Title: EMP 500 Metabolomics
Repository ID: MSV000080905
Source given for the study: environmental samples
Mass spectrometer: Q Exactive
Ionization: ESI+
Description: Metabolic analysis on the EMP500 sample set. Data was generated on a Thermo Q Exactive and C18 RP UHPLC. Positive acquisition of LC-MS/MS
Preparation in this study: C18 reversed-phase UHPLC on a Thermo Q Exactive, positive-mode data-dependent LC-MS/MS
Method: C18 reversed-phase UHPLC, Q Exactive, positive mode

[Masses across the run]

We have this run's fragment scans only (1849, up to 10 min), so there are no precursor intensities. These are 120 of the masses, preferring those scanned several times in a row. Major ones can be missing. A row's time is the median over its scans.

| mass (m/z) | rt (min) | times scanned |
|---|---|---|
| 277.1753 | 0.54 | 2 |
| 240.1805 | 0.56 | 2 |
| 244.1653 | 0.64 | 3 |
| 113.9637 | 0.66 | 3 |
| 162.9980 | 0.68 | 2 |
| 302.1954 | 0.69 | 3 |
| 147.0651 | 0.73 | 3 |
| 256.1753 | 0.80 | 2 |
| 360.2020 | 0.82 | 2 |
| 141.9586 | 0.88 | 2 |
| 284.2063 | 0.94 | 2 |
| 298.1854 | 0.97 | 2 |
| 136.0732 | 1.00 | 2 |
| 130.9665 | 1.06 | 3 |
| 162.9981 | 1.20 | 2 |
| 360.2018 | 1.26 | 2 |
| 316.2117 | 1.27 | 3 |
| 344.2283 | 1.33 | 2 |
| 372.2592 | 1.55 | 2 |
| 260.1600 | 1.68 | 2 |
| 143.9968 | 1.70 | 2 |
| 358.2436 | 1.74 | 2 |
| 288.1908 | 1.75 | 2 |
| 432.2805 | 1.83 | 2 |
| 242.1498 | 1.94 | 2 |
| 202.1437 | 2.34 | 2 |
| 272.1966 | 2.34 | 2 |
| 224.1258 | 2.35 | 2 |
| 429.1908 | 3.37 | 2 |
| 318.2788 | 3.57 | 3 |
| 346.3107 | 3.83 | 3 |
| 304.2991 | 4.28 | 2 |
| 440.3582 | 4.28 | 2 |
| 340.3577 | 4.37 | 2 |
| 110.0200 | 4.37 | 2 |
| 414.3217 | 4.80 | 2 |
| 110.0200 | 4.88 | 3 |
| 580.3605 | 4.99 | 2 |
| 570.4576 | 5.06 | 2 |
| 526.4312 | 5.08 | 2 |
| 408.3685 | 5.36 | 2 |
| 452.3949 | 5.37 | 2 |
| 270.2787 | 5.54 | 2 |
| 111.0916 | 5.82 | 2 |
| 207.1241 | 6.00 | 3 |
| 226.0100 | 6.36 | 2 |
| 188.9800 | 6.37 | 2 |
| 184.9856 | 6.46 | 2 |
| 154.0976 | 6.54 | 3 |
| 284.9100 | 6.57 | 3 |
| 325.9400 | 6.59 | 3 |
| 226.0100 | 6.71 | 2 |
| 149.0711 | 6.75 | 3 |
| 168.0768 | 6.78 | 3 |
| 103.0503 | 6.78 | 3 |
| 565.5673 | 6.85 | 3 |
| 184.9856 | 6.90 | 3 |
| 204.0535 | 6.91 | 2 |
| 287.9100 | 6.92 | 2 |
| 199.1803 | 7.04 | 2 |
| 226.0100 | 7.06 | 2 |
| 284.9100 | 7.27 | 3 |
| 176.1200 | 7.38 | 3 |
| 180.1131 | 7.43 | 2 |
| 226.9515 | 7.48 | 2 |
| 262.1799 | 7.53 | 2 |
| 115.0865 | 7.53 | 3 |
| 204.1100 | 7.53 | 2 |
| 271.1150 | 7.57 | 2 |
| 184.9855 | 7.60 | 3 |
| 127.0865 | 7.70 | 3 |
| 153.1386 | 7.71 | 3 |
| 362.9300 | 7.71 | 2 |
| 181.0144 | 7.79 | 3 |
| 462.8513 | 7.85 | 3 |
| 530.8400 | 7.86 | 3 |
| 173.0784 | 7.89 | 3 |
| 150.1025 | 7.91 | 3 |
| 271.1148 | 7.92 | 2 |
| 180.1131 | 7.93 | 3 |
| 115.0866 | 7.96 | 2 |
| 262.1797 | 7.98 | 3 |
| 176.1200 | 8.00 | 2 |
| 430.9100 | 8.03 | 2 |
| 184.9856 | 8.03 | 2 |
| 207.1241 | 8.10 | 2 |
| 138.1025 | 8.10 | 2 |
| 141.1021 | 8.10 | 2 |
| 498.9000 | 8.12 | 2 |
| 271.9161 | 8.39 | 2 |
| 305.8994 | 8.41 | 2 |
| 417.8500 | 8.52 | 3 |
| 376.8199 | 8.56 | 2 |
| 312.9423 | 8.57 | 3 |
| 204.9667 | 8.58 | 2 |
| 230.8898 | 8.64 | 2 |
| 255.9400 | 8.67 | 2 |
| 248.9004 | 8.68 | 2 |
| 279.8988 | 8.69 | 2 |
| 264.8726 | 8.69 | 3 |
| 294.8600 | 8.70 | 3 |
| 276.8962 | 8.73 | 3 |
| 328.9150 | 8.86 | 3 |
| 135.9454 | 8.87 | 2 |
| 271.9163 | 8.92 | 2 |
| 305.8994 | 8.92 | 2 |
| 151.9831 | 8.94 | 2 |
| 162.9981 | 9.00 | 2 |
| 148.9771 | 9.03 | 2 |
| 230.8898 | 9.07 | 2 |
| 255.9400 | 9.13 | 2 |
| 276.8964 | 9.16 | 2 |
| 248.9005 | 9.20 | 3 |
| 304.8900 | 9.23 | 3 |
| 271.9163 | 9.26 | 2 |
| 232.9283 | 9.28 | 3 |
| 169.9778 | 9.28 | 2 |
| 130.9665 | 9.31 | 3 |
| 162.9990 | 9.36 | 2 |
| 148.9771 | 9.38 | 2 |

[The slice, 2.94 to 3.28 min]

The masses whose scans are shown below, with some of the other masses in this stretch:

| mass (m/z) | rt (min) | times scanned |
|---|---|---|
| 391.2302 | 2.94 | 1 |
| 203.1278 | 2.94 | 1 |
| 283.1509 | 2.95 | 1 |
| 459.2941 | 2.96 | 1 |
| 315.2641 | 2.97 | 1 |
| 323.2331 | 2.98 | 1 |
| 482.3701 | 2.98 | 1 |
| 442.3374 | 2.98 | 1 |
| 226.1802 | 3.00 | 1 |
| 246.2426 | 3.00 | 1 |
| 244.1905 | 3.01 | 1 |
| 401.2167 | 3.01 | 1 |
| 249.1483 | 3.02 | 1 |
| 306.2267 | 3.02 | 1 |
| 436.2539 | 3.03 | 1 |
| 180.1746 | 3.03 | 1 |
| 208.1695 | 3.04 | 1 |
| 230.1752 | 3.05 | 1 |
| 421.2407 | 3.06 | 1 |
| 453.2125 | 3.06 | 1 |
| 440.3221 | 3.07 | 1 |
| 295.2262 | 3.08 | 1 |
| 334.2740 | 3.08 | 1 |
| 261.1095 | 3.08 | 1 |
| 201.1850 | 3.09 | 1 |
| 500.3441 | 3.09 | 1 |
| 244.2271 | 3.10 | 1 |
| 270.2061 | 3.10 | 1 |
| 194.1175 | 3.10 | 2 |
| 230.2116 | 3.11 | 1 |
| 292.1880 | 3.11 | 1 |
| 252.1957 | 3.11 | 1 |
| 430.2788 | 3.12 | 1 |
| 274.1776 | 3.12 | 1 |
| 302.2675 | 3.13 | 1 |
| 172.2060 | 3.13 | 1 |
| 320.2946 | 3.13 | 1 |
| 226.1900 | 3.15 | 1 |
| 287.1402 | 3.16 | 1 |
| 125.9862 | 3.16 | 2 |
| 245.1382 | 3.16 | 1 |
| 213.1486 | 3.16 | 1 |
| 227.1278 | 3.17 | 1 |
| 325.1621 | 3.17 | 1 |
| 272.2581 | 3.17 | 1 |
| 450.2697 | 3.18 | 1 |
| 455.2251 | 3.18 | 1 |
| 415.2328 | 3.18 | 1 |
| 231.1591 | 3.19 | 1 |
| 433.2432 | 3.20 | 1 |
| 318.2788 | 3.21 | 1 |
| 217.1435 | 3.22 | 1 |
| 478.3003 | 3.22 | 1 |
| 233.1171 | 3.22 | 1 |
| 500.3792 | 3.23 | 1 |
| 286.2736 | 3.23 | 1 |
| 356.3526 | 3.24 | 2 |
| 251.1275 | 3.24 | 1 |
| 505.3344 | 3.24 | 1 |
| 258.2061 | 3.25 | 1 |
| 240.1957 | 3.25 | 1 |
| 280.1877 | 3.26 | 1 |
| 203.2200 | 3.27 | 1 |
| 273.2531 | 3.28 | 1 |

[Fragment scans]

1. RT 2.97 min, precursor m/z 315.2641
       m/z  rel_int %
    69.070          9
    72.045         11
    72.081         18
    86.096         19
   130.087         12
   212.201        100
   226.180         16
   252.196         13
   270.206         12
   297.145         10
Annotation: The ion is C17H35N2O3+. (p = 0.97).
Fragment ions: m/z 69.070 C5H9+ | m/z 72.045 C3H6NO+ | m/z 72.081 C4H10N+ | m/z 86.096 C5H12N+ | m/z 130.087 C6H12NO2+ (loss of C11H23NO) | m/z 212.201 C13H26NO+ (loss of C4H9NO2) | m/z 226.180 C13H24NO2+ (loss of C4H11NO) | m/z 252.196 C15H26NO2+ | m/z 270.206 C15H28NO3+ (loss of C2H7N)

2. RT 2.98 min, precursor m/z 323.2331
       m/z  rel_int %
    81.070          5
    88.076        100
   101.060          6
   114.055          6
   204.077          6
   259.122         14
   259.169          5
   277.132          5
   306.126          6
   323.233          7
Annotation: Small ions: 114.055 C5H8NO2+, 101.060 C5H9O2+, 88.076 C4H10NO+, 81.070 C6H9+. Ranked ion formulas (unconfirmed): C18H31N2O3+, score 0.30.

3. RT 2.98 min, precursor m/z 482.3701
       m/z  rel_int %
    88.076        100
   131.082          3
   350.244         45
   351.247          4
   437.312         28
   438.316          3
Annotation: Neutral losses: C2H7N to 437.312. Small ions: 88.076 C4H10NO+. Ranked ion formulas (unconfirmed): C24H52NO8+, score 0.22.

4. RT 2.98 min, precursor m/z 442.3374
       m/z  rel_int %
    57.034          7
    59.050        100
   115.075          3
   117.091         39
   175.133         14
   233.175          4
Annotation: Likely PPG (7), CC(O)COC(C)COC(C)COC(C)COC(C)COC(C)COC(C)CO (C21H44O8, [M+NH4]+). (p = 0.86).
Fragment ions: m/z 57.034 C3H5O+ | m/z 59.050 C3H7O+ | m/z 117.091 C6H13O2+ | m/z 175.133 C9H19O3+ | m/z 233.175 C12H25O4+
Candidates for C21H44O8 [M+NH4]+, with the chance of each: PPG (7), CC(O)COC(C)COC(C)COC(C)COC(C)COC(C)COC(C)CO, p=86% | CC(O)COCC(C)OCC(C)OCC(C)OCC(C)OCC(C)OCC(C)O, p=3% | none of these, p=11%

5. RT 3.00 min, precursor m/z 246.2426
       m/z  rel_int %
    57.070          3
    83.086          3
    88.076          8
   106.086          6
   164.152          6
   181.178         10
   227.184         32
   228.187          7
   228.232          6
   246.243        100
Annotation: The ion is C14H32NO2+. This scan alone may not settle the call.

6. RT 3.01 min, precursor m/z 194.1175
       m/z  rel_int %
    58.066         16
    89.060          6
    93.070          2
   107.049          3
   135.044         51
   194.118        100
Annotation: Likely formula C11H16NO2 ([M]+, ion C11H16NO2+). (p = 0.87).
Fragment ions: m/z 58.066 C3H8N+ (loss of C8H8O2) | m/z 107.049 C7H7O+ (loss of C4H9NO) | m/z 135.044 C8H7O2+ (loss of C3H9N) | m/z 194.118 C11H16NO2+ precursor
Candidates for C11H16NO2 [M]+, with the chance of each: (4-carboxyphenyl)methyl-trimethylazanium, C[N+](C)(C)Cc1ccc(C(=O)O)cc1, p=57% | (3-carboxyphenyl)methyl-trimethylazanium, C[N+](C)(C)Cc1cccc(C(=O)O)c1, p=6% | none of these, p=37%

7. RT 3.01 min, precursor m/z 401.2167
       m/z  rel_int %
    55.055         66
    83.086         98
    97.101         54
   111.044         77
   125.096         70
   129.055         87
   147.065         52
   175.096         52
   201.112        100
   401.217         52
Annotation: The ion at 201.112 would be the monomer if this is a proton-bound dimer. Small ions: 129.055 C6H9O3+, 125.096 C8H13O+, 111.044 C6H7O2+, 97.101 C7H13+, 83.086 C6H11+, 55.055 C4H7+.

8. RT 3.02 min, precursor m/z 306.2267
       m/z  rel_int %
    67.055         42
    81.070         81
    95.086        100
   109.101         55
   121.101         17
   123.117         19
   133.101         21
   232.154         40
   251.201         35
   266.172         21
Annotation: Tentative composition C15H32NO5+. This ion alone may not settle the call. (p = 0.84).
Fragment ions: m/z 67.055 C5H7+ | m/z 81.070 C6H9+ | m/z 95.086 C7H11+ | m/z 109.101 C8H13+ | m/z 121.101 C9H13+ | m/z 123.117 C9H15+ | m/z 133.101 C10H13+ | m/z 232.154 C11H22NO4+ (loss of C4H10O)

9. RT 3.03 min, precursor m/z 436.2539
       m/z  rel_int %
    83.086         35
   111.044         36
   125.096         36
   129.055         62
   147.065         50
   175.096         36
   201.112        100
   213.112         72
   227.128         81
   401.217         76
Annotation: Tentative composition C20H38NO9+.
Fragment ions: m/z 83.086 C6H11+ | m/z 111.044 C6H7O2+ | m/z 125.096 C8H13O+ | m/z 129.055 C6H9O3+ | m/z 147.065 C6H11O4+ | m/z 175.096 C8H15O4+ | m/z 201.112 C10H17O4+ | m/z 213.112 C11H17O4+ | m/z 227.128 C12H19O4+ | m/z 401.217 C20H33O8+ (loss of H2O + NH3)

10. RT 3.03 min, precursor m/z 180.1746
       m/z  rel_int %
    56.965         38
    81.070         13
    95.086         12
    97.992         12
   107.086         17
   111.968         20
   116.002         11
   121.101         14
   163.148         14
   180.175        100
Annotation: The ion is C12H22N+. Possibly formed in the source. (p = 1.00).
Fragment ions: m/z 81.070 C6H9+ (loss of C6H13N) | m/z 95.086 C7H11+ (loss of C5H11N) | m/z 107.086 C8H11+ (loss of C4H11N) | m/z 121.101 C9H13+ (loss of C3H9N) | m/z 163.148 C12H19+ (loss of NH3) | m/z 180.175 C12H22N+ precursor

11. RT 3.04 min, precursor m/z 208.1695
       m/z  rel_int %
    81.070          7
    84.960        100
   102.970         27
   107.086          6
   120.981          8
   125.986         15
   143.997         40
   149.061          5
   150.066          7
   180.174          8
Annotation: The ion is C13H22NO+. This ion alone may not settle the call. Some main peaks are unassigned, so the spectrum may be mixed.

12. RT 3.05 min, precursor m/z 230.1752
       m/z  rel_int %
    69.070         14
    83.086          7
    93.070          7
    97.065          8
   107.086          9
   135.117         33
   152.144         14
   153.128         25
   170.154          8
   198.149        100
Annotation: Likely formula C12H23NO3 ([M+H]+, ion C12H24NO3+). (p = 0.99). Likely class: Fatty Acyls.
Fragment ions: m/z 69.070 C5H9+ (loss of C7H15NO3) | m/z 83.086 C6H11+ (loss of C6H13NO3) | m/z 93.070 C7H9+ | m/z 97.065 C6H9O+ (loss of C6H15NO2) | m/z 107.086 C8H11+ | m/z 135.117 C10H15+ | m/z 152.144 C10H18N+ (loss of C2H6O3) | m/z 153.128 C10H17O+ (loss of C2H7NO2) | m/z 170.154 C10H20NO+ (loss of C2H4O2) | m/z 198.149 C11H20NO2+ (loss of CH4O)

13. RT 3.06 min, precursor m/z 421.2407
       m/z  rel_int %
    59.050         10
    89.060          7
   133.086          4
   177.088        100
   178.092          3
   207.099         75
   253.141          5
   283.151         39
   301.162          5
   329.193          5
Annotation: Likely COCOCN(COC)c1nc(N(COC)COC)nc(N(COC)COC)n1 (C16H32N6O7, [M+H]+). (p = 0.75). Likely class: Organonitrogen compounds.
Fragment ions: m/z 59.050 C3H7O+ | m/z 89.060 C4H9O2+ | m/z 133.086 C6H13O3+ | m/z 177.088 C7H9N6+ | m/z 207.099 C8H11N6O+ | m/z 253.141 C9H21N2O6+ (loss of C7H12N4O) | m/z 283.151 C10H23N2O7+ (loss of C6H10N4) | m/z 301.162 C11H21N6O4+ (loss of C5H12O3) | m/z 329.193 C13H25N6O4+ (loss of C3H8O3)
Candidates for C16H32N6O7 [M+H]+, with the chance of each: COCOCN(COC)c1nc(N(COC)COC)nc(N(COC)COC)n1, p=75% | none of these, p=25%

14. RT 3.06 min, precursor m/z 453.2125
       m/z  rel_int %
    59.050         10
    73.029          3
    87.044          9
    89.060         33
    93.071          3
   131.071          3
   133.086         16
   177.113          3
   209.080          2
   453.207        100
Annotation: Ranked ion formulas (unconfirmed): C24H29N4O5+, score 0.61. The first would be C24H28N4O5 as [M+H]+. If C24H29N4O5+: assigned product ions: 131.071 C6H11O3+, 93.071 C7H9+, 87.044 C4H7O2+, 73.029 C3H5O2+, 59.050 C3H7O+.

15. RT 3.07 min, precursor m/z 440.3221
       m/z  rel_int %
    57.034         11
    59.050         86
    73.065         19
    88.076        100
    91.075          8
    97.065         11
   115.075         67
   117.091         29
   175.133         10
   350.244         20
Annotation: The ion is C21H46NO8+. (p = 1.00). Likely class: Organooxygen compounds.
Fragment ions: m/z 57.034 C3H5O+ | m/z 59.050 C3H7O+ | m/z 73.065 C4H9O+ | m/z 91.075 C4H11O2+ | m/z 97.065 C6H9O+ | m/z 115.075 C6H11O2+ | m/z 117.091 C6H13O2+ | m/z 175.133 C9H19O3+ | m/z 350.244 C21H34O4+•

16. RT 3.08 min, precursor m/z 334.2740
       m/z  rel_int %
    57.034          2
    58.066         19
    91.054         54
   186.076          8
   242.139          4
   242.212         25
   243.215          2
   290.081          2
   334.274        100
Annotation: Likely formula C21H36NO2 ([M]+, ion C21H36NO2+). (p = 0.97). Likely class: Benzene and substituted derivatives.
Fragment ions: m/z 58.066 C3H8N+ | m/z 91.054 C7H7+ | m/z 242.212 C14H28NO2+ (loss of C7H8) | m/z 334.274 C21H36NO2+ precursor
Candidates for C21H36NO2 [M]+, with the chance of each: C[N+](C)(CCCCCCCCCCCC(=O)O)Cc1ccccc1 (in silico), p=20% | none of these, p=80%

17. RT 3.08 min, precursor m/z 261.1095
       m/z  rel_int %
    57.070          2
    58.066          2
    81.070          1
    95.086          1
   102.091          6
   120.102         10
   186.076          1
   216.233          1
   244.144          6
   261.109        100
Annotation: Tentative composition C13H18NaO4+. This scan alone may not settle the call.

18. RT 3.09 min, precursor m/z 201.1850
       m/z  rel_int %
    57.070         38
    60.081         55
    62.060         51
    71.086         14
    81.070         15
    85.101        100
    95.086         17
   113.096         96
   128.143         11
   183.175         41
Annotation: The ion is C12H25O2+. (p = 0.98).
Fragment ions: m/z 57.070 C4H9+ (loss of C8H16O2) | m/z 71.086 C5H11+ (loss of C7H14O2) | m/z 81.070 C6H9+ | m/z 85.101 C6H13+ (loss of C6H12O2) | m/z 95.086 C7H11+ | m/z 113.096 C7H13O+ (loss of C5H12O) | m/z 183.175 C12H23O+ (loss of H2O)

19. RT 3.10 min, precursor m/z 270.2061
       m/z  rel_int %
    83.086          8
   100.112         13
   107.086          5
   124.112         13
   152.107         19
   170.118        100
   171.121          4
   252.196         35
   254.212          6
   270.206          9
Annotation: Likely formula C15H27NO3 ([M+H]+, ion C15H28NO3+). (p = 0.97).
Fragment ions: m/z 83.086 C6H11+ (loss of C9H17NO3) | m/z 100.112 C6H14N+ (loss of C9H14O3) | m/z 107.086 C8H11+ (loss of C7H17NO3) | m/z 124.112 C8H14N+ (loss of C7H14O3) | m/z 152.107 C9H14NO+ (loss of C6H14O2) | m/z 170.118 C9H16NO2+ (loss of C6H12O) | m/z 252.196 C15H26NO2+ (loss of H2O) | m/z 270.206 C15H28NO3+ precursor

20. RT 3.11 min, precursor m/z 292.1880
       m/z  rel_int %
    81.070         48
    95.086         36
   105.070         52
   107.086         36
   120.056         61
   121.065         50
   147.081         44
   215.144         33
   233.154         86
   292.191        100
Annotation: Elutes with scan 19, and together they fit one molecule, C15H27NO3, as [M+H]+ there and [M+Na]+ here. From this scan alone: Small ions: 107.086 C8H11+, 95.086 C7H11+, 81.070 C6H9+.

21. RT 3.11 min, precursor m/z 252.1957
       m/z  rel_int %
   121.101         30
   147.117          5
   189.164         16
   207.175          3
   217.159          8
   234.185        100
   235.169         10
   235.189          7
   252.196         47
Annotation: The ion is C15H26NO2+. (p = 1.00).
Fragment ions: m/z 121.101 C9H13+ (loss of C6H13NO2) | m/z 147.117 C11H15+ (loss of C4H11NO2) | m/z 189.164 C14H21+ (loss of CH5NO2) | m/z 217.159 C15H21O+ (loss of H2O + NH3) | m/z 234.185 C15H24NO+ (loss of H2O) | m/z 235.169 C15H23O2+ (loss of NH3) | m/z 252.196 C15H26NO2+ precursor

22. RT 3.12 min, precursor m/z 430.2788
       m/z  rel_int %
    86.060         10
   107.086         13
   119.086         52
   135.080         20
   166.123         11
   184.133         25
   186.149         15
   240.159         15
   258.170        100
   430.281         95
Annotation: Tentative composition C22H40NO7+. This scan alone may not settle the call. (p = 0.70).
Fragment ions: m/z 86.060 C4H8NO+ | m/z 107.086 C8H11+ | m/z 119.086 C9H11+ | m/z 135.080 C9H11O+ | m/z 166.123 C10H16NO+ | m/z 184.133 C10H18NO2+ | m/z 186.149 C10H20NO2+ | m/z 240.159 C13H22NO3+ (loss of C9H18O4) | m/z 258.170 C13H24NO4+ (loss of C9H16O3) | m/z 430.281 C22H40NO7+ precursor

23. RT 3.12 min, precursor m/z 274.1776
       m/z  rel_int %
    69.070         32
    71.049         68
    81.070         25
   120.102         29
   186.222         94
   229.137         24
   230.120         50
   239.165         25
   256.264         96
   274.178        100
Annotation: The ion is C15H25NNaO2+. This ion alone may not settle the call.

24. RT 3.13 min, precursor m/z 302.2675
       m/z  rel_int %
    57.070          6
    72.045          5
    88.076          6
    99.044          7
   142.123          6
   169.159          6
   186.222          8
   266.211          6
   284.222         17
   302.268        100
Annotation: Tentative composition C17H36NO3+. This scan alone may not settle the call. (p = 0.57).
Fragment ions: m/z 57.070 C4H9+ | m/z 72.045 C3H6NO+ | m/z 88.076 C4H10NO+ | m/z 99.044 C5H7O2+ | m/z 142.123 C8H16NO+ (loss of C9H20O2) | m/z 169.159 C11H21O+ (loss of C6H15NO2) | m/z 186.222 C12H28N+ (loss of C5H8O3) | m/z 302.268 C17H36NO3+ precursor

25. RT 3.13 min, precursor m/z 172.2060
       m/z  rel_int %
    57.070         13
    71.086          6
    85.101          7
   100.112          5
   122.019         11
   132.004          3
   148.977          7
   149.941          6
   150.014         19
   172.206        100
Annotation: Tentative composition C11H26N+.

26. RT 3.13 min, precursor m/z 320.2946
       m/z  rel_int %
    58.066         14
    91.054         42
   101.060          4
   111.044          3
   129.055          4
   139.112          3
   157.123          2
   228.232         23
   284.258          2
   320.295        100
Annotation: Likely formula C21H38NO ([M]+, ion C21H38NO+). (p = 0.92). Likely class: Benzene and substituted derivatives.
Fragment ions: m/z 58.066 C3H8N+ | m/z 91.054 C7H7+ | m/z 139.112 C9H15O+ (loss of C12H23N) | m/z 228.232 C14H30NO+ (loss of C7H8) | m/z 320.295 C21H38NO+ precursor
Candidates for C21H38NO [M]+, with the chance of each: benzyl-(12-hydroxydodecyl)-dimethylazanium, C[N+](C)(CCCCCCCCCCCCO)Cc1ccccc1, p=48% | benzyl-(2-hydroxydodecyl)-dimethylazanium, CCCCCCCCCCC(O)C[N+](C)(C)Cc1ccccc1, p=12% | benzyl-(11-hydroxydodecyl)-dimethylazanium, CC(O)CCCCCCCCCC[N+](C)(C)Cc1ccccc1, p=10% | none of these, p=30%

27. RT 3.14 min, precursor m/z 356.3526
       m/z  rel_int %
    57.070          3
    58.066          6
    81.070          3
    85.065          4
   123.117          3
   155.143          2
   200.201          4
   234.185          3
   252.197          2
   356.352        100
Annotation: Likely formula C22H45NO2 ([M+H]+, ion C22H46NO2+). (p = 0.85).
Fragment ions: m/z 57.070 C4H9+ | m/z 58.066 C3H8N+ | m/z 81.070 C6H9+ | m/z 85.065 C5H9O+ | m/z 123.117 C9H15+ | m/z 155.143 C10H19O+ | m/z 200.201 C12H26NO+ (loss of C10H20O) | m/z 356.352 C22H46NO2+ precursor

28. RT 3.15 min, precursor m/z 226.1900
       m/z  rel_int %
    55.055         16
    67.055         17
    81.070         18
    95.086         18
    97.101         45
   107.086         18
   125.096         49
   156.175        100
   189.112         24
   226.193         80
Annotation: Small ions: 156.175 C10H22N+, 125.096 C8H13O+, 107.086 C8H11+, 97.101 C7H13+, 95.086 C7H11+, 81.070 C6H9+, 67.055 C5H7+, 55.055 C4H7+.

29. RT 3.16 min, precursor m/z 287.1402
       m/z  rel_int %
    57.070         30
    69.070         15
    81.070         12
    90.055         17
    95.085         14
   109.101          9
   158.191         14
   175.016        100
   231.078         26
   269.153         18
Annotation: Tentative composition C14H24O4P+. (p = 0.58).
Fragment ions: m/z 57.070 C4H9+ | m/z 69.070 C5H9+ | m/z 81.070 C6H9+ | m/z 95.085 C7H11+ (loss of C7H13O4P) | m/z 109.101 C8H13+ (loss of C6H11O4P) | m/z 175.016 C6H8O4P+ (loss of C8H16) | m/z 231.078 C10H16O4P+ (loss of C4H8)
Candidates for C14H23O4P [M+H]+, with the chance of each: 2-ethylhexyl phenyl hydrogen phosphate, CCCCC(CC)COP(=O)(O)Oc1ccccc1, p=14% | dibutyl phenyl phosphate, CCCCOP(=O)(OCCCC)Oc1ccccc1, p=7% | none of these, p=79%

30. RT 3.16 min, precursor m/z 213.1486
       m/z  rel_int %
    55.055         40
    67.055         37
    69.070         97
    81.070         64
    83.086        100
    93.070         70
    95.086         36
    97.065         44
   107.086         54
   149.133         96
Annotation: [M+H-H2O]+ of Dodecanedioic acid (C12H22O4); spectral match. O=C(O)CCCCCCCCCCC(=O)O The spectrum does not place double bonds or branches.
Fragment ions: m/z 55.055 C4H7+ (loss of C8H14O3) | m/z 67.055 C5H7+ (loss of C7H14O3) | m/z 69.070 C5H9+ (loss of C7H12O3) | m/z 81.070 C6H9+ (loss of C6H12O3) | m/z 83.086 C6H11+ (loss of C6H10O3) | m/z 93.070 C7H9+ (loss of C5H12O3) | m/z 95.086 C7H11+ (loss of C5H10O3) | m/z 97.065 C6H9O+ (loss of C6H12O2) | m/z 107.086 C8H11+ (loss of C4H10O3) | m/z 149.133 C11H17+ (loss of CH2O2 + H2O)

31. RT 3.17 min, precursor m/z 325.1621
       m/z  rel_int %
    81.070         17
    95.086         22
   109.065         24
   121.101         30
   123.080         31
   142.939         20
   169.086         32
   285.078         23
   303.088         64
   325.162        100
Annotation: Small ions: 121.101 C9H13+, 109.065 C7H9O+, 95.086 C7H11+, 81.070 C6H9+.

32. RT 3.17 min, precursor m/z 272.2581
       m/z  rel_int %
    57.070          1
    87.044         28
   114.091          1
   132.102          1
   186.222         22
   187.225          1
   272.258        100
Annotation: Likely 3-carboxypropyl-decyl-dimethylazanium, CCCCCCCCCC[N+](C)(C)CCCC(=O)O or a close isomer (C16H34NO2, [M]+). (p = 0.76). Likely class: Fatty Acyls.
Fragment ions: m/z 87.044 C4H7O2+ (loss of C12H27N) | m/z 132.102 C6H14NO2+ (loss of C10H20) | m/z 186.222 C12H28N+ (loss of C4H6O2) | m/z 272.258 C16H34NO2+ precursor

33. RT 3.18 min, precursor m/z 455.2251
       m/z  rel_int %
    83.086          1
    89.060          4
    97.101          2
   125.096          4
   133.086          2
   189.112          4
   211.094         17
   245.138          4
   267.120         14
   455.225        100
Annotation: Tentative composition C21H36NaO9+.
Fragment ions: m/z 83.086 C6H11+ | m/z 89.060 C4H9O2+ | m/z 97.101 C7H13+ | m/z 125.096 C8H13O+ | m/z 133.086 C6H13O3+ | m/z 189.112 C9H17O4+ | m/z 211.094 C9H16NaO4+ | m/z 245.138 C12H21O5+ | m/z 267.120 C12H20NaO5+ (loss of C9H16O4) | m/z 455.225 C21H36NaO9+ precursor

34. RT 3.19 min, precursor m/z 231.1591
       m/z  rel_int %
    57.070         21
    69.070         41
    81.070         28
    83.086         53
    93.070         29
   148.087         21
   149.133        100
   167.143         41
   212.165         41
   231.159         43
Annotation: Elutes with scan 30, and the two masses fit one molecule, C12H22O4, as [M+H-H2O]+ there and [M+H]+ here. Formula C12H22O4, ion [M+H]+. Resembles Dodecanedioic acid (O=C(O)CCCCCCCCCCC(=O)O) but not peak for peak; possibly an isomer. Branching and double-bond position are not determined by this spectrum. Belongs to Lipids and lipid-like molecules > Fatty Acyls.
Fragment ions: m/z 57.070 C4H9+ (loss of C8H14O4) | m/z 69.070 C5H9+ (loss of C7H14O4) | m/z 81.070 C6H9+ (loss of C6H14O4) | m/z 83.086 C6H11+ (loss of C6H12O4) | m/z 93.070 C7H9+ | m/z 149.133 C11H17+ | m/z 167.143 C11H19O+ (loss of CH2O2 + H2O) | m/z 231.159 C12H23O4+ precursor

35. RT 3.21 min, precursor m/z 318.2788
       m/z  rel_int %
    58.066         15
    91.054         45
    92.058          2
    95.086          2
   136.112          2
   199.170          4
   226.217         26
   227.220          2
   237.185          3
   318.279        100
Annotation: Likely formula C21H36NO ([M]+, ion C21H36NO+). (p = 0.92).
Fragment ions: m/z 58.066 C3H8N+ | m/z 91.054 C7H7+ | m/z 95.086 C7H11+ | m/z 136.112 C9H14N+ (loss of C12H22O) | m/z 226.217 C14H28NO+ (loss of C7H8) | m/z 318.279 C21H36NO+ precursor
Candidates for C21H36NO [M]+, with the chance of each: CC(=O)CCCCCCCCCC[N+](C)(C)Cc1ccccc1 (in silico), p=23% | none of these, p=77%

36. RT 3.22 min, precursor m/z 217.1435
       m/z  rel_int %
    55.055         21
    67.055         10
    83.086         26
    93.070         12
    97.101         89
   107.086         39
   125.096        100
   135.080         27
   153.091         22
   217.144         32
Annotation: Tentatively azelaic acid monoethyl ester, CCOC(=O)CCCCCCCC(=O)O (C11H20O4, [M+H]+). (p = 0.54).
Fragment ions: m/z 55.055 C4H7+ (loss of C7H14O4) | m/z 67.055 C5H7+ (loss of C6H14O4) | m/z 83.086 C6H11+ (loss of C5H10O4) | m/z 93.070 C7H9+ | m/z 97.101 C7H13+ (loss of C4H8O4) | m/z 107.086 C8H11+ | m/z 125.096 C8H13O+ (loss of C3H8O3) | m/z 135.080 C9H11O+ | m/z 153.091 C9H13O2+ | m/z 217.144 C11H21O4+ precursor
Candidates for C11H20O4 [M+H]+, with the chance of each: azelaic acid monoethyl ester, CCOC(=O)CCCCCCCC(=O)O, p=54% | Undecanedioic acid, O=C(O)CCCCCCCCCC(=O)O, p=3% | none of these, p=43%

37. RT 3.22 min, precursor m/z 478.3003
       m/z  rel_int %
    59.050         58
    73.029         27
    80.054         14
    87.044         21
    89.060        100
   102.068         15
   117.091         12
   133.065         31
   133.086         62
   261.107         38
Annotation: Likely formula C23H40O9 ([M+NH4]+, ion C23H44NO9+). This scan alone may not settle the call. (p = 0.79).
Fragment ions: m/z 59.050 C3H7O+ | m/z 73.029 C3H5O2+ | m/z 87.044 C4H7O2+ | m/z 89.060 C4H9O2+ | m/z 117.091 C6H13O2+ | m/z 133.065 C9H9O+ | m/z 133.086 C6H13O3+

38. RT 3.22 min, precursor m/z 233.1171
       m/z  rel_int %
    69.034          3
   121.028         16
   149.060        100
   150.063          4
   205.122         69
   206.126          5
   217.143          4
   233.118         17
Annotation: The ion is C14H17O3+. (p = 1.00). Likely class: Organooxygen compounds.
Fragment ions: m/z 121.028 C7H5O2+ (loss of C7H12O) | m/z 149.060 C9H9O2+ (loss of C5H8O) | m/z 205.122 C13H17O2+ (loss of CO) | m/z 233.118 C14H17O3+ precursor

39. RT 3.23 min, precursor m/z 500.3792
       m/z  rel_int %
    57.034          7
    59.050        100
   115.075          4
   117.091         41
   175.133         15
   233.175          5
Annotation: Likely PPG (8), CC(O)COC(C)COC(C)COC(C)COC(C)COC(C)COC(C)COC(C)CO (C24H50O9, [M+NH4]+). (p = 0.72). Likely class: Organooxygen compounds.
Fragment ions: m/z 57.034 C3H5O+ | m/z 59.050 C3H7O+ | m/z 117.091 C6H13O2+ | m/z 175.133 C9H19O3+ | m/z 233.175 C12H25O4+
Candidates for C24H50O9 [M+NH4]+, with the chance of each: PPG (8), CC(O)COC(C)COC(C)COC(C)COC(C)COC(C)COC(C)COC(C)CO, p=72% | CC(O)COC(C)COC(C)COC(C)COCC(C)OCC(C)OCC(C)OCC(C)O, p=6% | none of these, p=22%

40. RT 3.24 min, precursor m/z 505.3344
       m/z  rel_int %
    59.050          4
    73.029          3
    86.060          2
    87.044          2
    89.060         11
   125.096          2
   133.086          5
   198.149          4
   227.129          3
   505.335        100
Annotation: Comes out with scan 39, and together they fit one molecule, C24H50O9, as [M+NH4]+ there and [M+Na]+ here. Likely PPG (8), CC(O)COC(C)COC(C)COC(C)COC(C)COC(C)COC(C)COC(C)CO (C24H50O9, [M+Na]+). (p = 0.72). Likely class: Organooxygen compounds. This ion alone may not settle the call.
Fragment ions: m/z 59.050 C3H7O+ | m/z 73.029 C3H5O2+ | m/z 87.044 C4H7O2+ | m/z 89.060 C4H9O2+ (*COC(C)CO) | m/z 125.096 C8H13O+ | m/z 133.086 C6H13O3+ | m/z 227.129 C12H19O4+ | m/z 505.335 C24H50NaO9+ precursor

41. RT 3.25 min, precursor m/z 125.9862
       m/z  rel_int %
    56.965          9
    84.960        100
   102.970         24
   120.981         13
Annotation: Likely calcium adduct ion: CaC3H4NO2+. (p = 0.65)

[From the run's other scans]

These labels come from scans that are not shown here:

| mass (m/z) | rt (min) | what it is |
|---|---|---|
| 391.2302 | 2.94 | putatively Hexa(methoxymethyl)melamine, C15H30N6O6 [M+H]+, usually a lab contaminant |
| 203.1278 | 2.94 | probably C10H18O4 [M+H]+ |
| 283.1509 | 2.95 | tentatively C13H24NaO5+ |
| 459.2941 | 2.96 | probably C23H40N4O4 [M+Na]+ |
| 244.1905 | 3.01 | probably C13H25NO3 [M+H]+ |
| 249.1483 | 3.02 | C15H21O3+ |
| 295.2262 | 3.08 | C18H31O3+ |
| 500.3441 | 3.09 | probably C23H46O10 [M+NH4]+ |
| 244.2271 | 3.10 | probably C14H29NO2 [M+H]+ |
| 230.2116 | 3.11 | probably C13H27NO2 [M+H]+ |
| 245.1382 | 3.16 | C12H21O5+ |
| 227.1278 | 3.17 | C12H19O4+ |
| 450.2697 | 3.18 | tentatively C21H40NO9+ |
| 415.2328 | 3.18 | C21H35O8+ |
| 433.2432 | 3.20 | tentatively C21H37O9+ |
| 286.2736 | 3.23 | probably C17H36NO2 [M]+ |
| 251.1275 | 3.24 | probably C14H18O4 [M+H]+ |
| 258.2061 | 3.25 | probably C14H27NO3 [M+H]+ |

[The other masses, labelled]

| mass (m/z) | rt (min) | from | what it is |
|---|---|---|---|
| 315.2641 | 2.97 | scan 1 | C17H35N2O3+ |
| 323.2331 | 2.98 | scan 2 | unknown |
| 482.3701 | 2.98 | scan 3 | unknown |
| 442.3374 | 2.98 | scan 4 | likely PPG (7), C21H44O8 [M+NH4]+, usually a lab contaminant |
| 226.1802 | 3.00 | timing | probably [M+H-H2O]+ of the molecule that gives 244.1905 (C13H25NO3) |
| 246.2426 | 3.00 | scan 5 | probably C14H32NO2+ |
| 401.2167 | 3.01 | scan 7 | unknown |
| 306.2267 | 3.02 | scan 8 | tentatively C15H32NO5+ |
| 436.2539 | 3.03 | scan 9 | tentatively C20H38NO9+ |
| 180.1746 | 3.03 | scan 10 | C12H22N+ |
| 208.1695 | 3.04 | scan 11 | probably C13H22NO+ (the spectrum may be mixed) |
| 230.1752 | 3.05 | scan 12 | probably C12H23NO3 [M+H]+ |
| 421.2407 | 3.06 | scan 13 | likely COCOCN(COC)c1nc(N(COC)COC)nc(N(COC)COC)n1, C16H32N6O7 [M+H]+, usually a lab contaminant |
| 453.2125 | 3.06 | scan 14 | unknown |
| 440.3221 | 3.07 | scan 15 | C21H46NO8+ |
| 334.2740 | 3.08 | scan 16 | probably C21H36NO2 [M]+ |
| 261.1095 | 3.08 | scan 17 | tentatively C13H18NaO4+ |
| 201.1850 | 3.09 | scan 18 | C12H25O2+ |
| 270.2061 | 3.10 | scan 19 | probably C15H27NO3 [M+H]+ |
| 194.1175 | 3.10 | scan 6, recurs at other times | probably C11H16NO2 [M]+ (perhaps background, or a peak's tail) |
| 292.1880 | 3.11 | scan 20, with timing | probably [M+Na]+ of the molecule that gives 270.2061 (C15H27NO3) |
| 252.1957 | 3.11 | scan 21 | C15H26NO2+ |
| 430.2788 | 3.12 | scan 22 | tentatively C22H40NO7+ |
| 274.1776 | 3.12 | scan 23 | probably C15H25NNaO2+ |
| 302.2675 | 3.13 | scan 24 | tentatively C17H36NO3+ |
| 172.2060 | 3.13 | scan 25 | tentatively C11H26N+ |
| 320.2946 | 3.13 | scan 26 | probably C21H38NO [M]+ |
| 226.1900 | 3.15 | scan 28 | unknown |
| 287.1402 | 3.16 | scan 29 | tentatively C14H24O4P+ |
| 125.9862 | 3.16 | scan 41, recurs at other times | probably a calcium adduct ion (perhaps background, or a peak's tail) |
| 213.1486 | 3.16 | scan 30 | putatively Dodecanedioic acid or an isomer, C12H22O4 [M+H-H2O]+ |
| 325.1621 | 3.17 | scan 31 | unknown |
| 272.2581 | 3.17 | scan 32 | likely 3-carboxypropyl-decyl-dimethylazanium or an isomer, C16H34NO2 [M]+, usually a lab contaminant |
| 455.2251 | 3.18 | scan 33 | tentatively C21H36NaO9+ |
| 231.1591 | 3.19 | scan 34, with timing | probably [M+H]+ of the molecule that gives 213.1486 (putatively Dodecanedioic acid or an isomer) |
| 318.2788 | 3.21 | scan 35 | probably C21H36NO [M]+ |
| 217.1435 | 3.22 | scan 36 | tentatively azelaic acid monoethyl ester, C11H20O4 [M+H]+ |
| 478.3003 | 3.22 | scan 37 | probably C23H40O9 [M+NH4]+ |
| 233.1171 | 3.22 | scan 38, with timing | probably [M+H-H2O]+ of the molecule that gives 251.1275 (C14H18O4) |
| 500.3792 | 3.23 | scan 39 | likely PPG (8), C24H50O9 [M+NH4]+, usually a lab contaminant |
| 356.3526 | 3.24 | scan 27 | probably C22H45NO2 [M+H]+ |
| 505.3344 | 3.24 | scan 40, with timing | probably [M+Na]+ of the molecule that gives 500.3792 (likely PPG (8)), usually a lab contaminant |
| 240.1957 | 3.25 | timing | probably [M+H-H2O]+ of the molecule that gives 258.2061 (C14H27NO3) |
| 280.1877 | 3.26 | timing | probably [M+Na]+ of the molecule that gives 258.2061 (C14H27NO3) |
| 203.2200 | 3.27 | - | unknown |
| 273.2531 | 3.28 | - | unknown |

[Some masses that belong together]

- At 3.01 min, 2 masses probably come from one molecule, C13H25NO3: 244.1905 [M+H]+ and 226.1802 [M+H-H2O]+.
- At 3.10 min, 2 masses probably come from one molecule, C15H27NO3: 270.2061 [M+H]+ and 292.1880 [M+Na]+.
- At 3.16 min, 2 masses probably come from one molecule, putatively Dodecanedioic acid or an isomer (C12H22O4): 213.1486 [M+H-H2O]+ and 231.1591 [M+H]+.
- At 3.23 min, 2 masses probably come from one molecule, likely PPG (8) (C24H50O9), usually a lab contaminant: 500.3792 [M+NH4]+ and 505.3344 [M+Na]+.
- At 3.24 min, 2 masses probably come from one molecule, C14H18O4: 251.1275 [M+H]+ and 233.1171 [M+H-H2O]+.
- At 3.25 min, 3 masses probably come from one molecule, C14H27NO3: 258.2061 [M+H]+, 280.1877 [M+Na]+ and 240.1957 [M+H-H2O]+.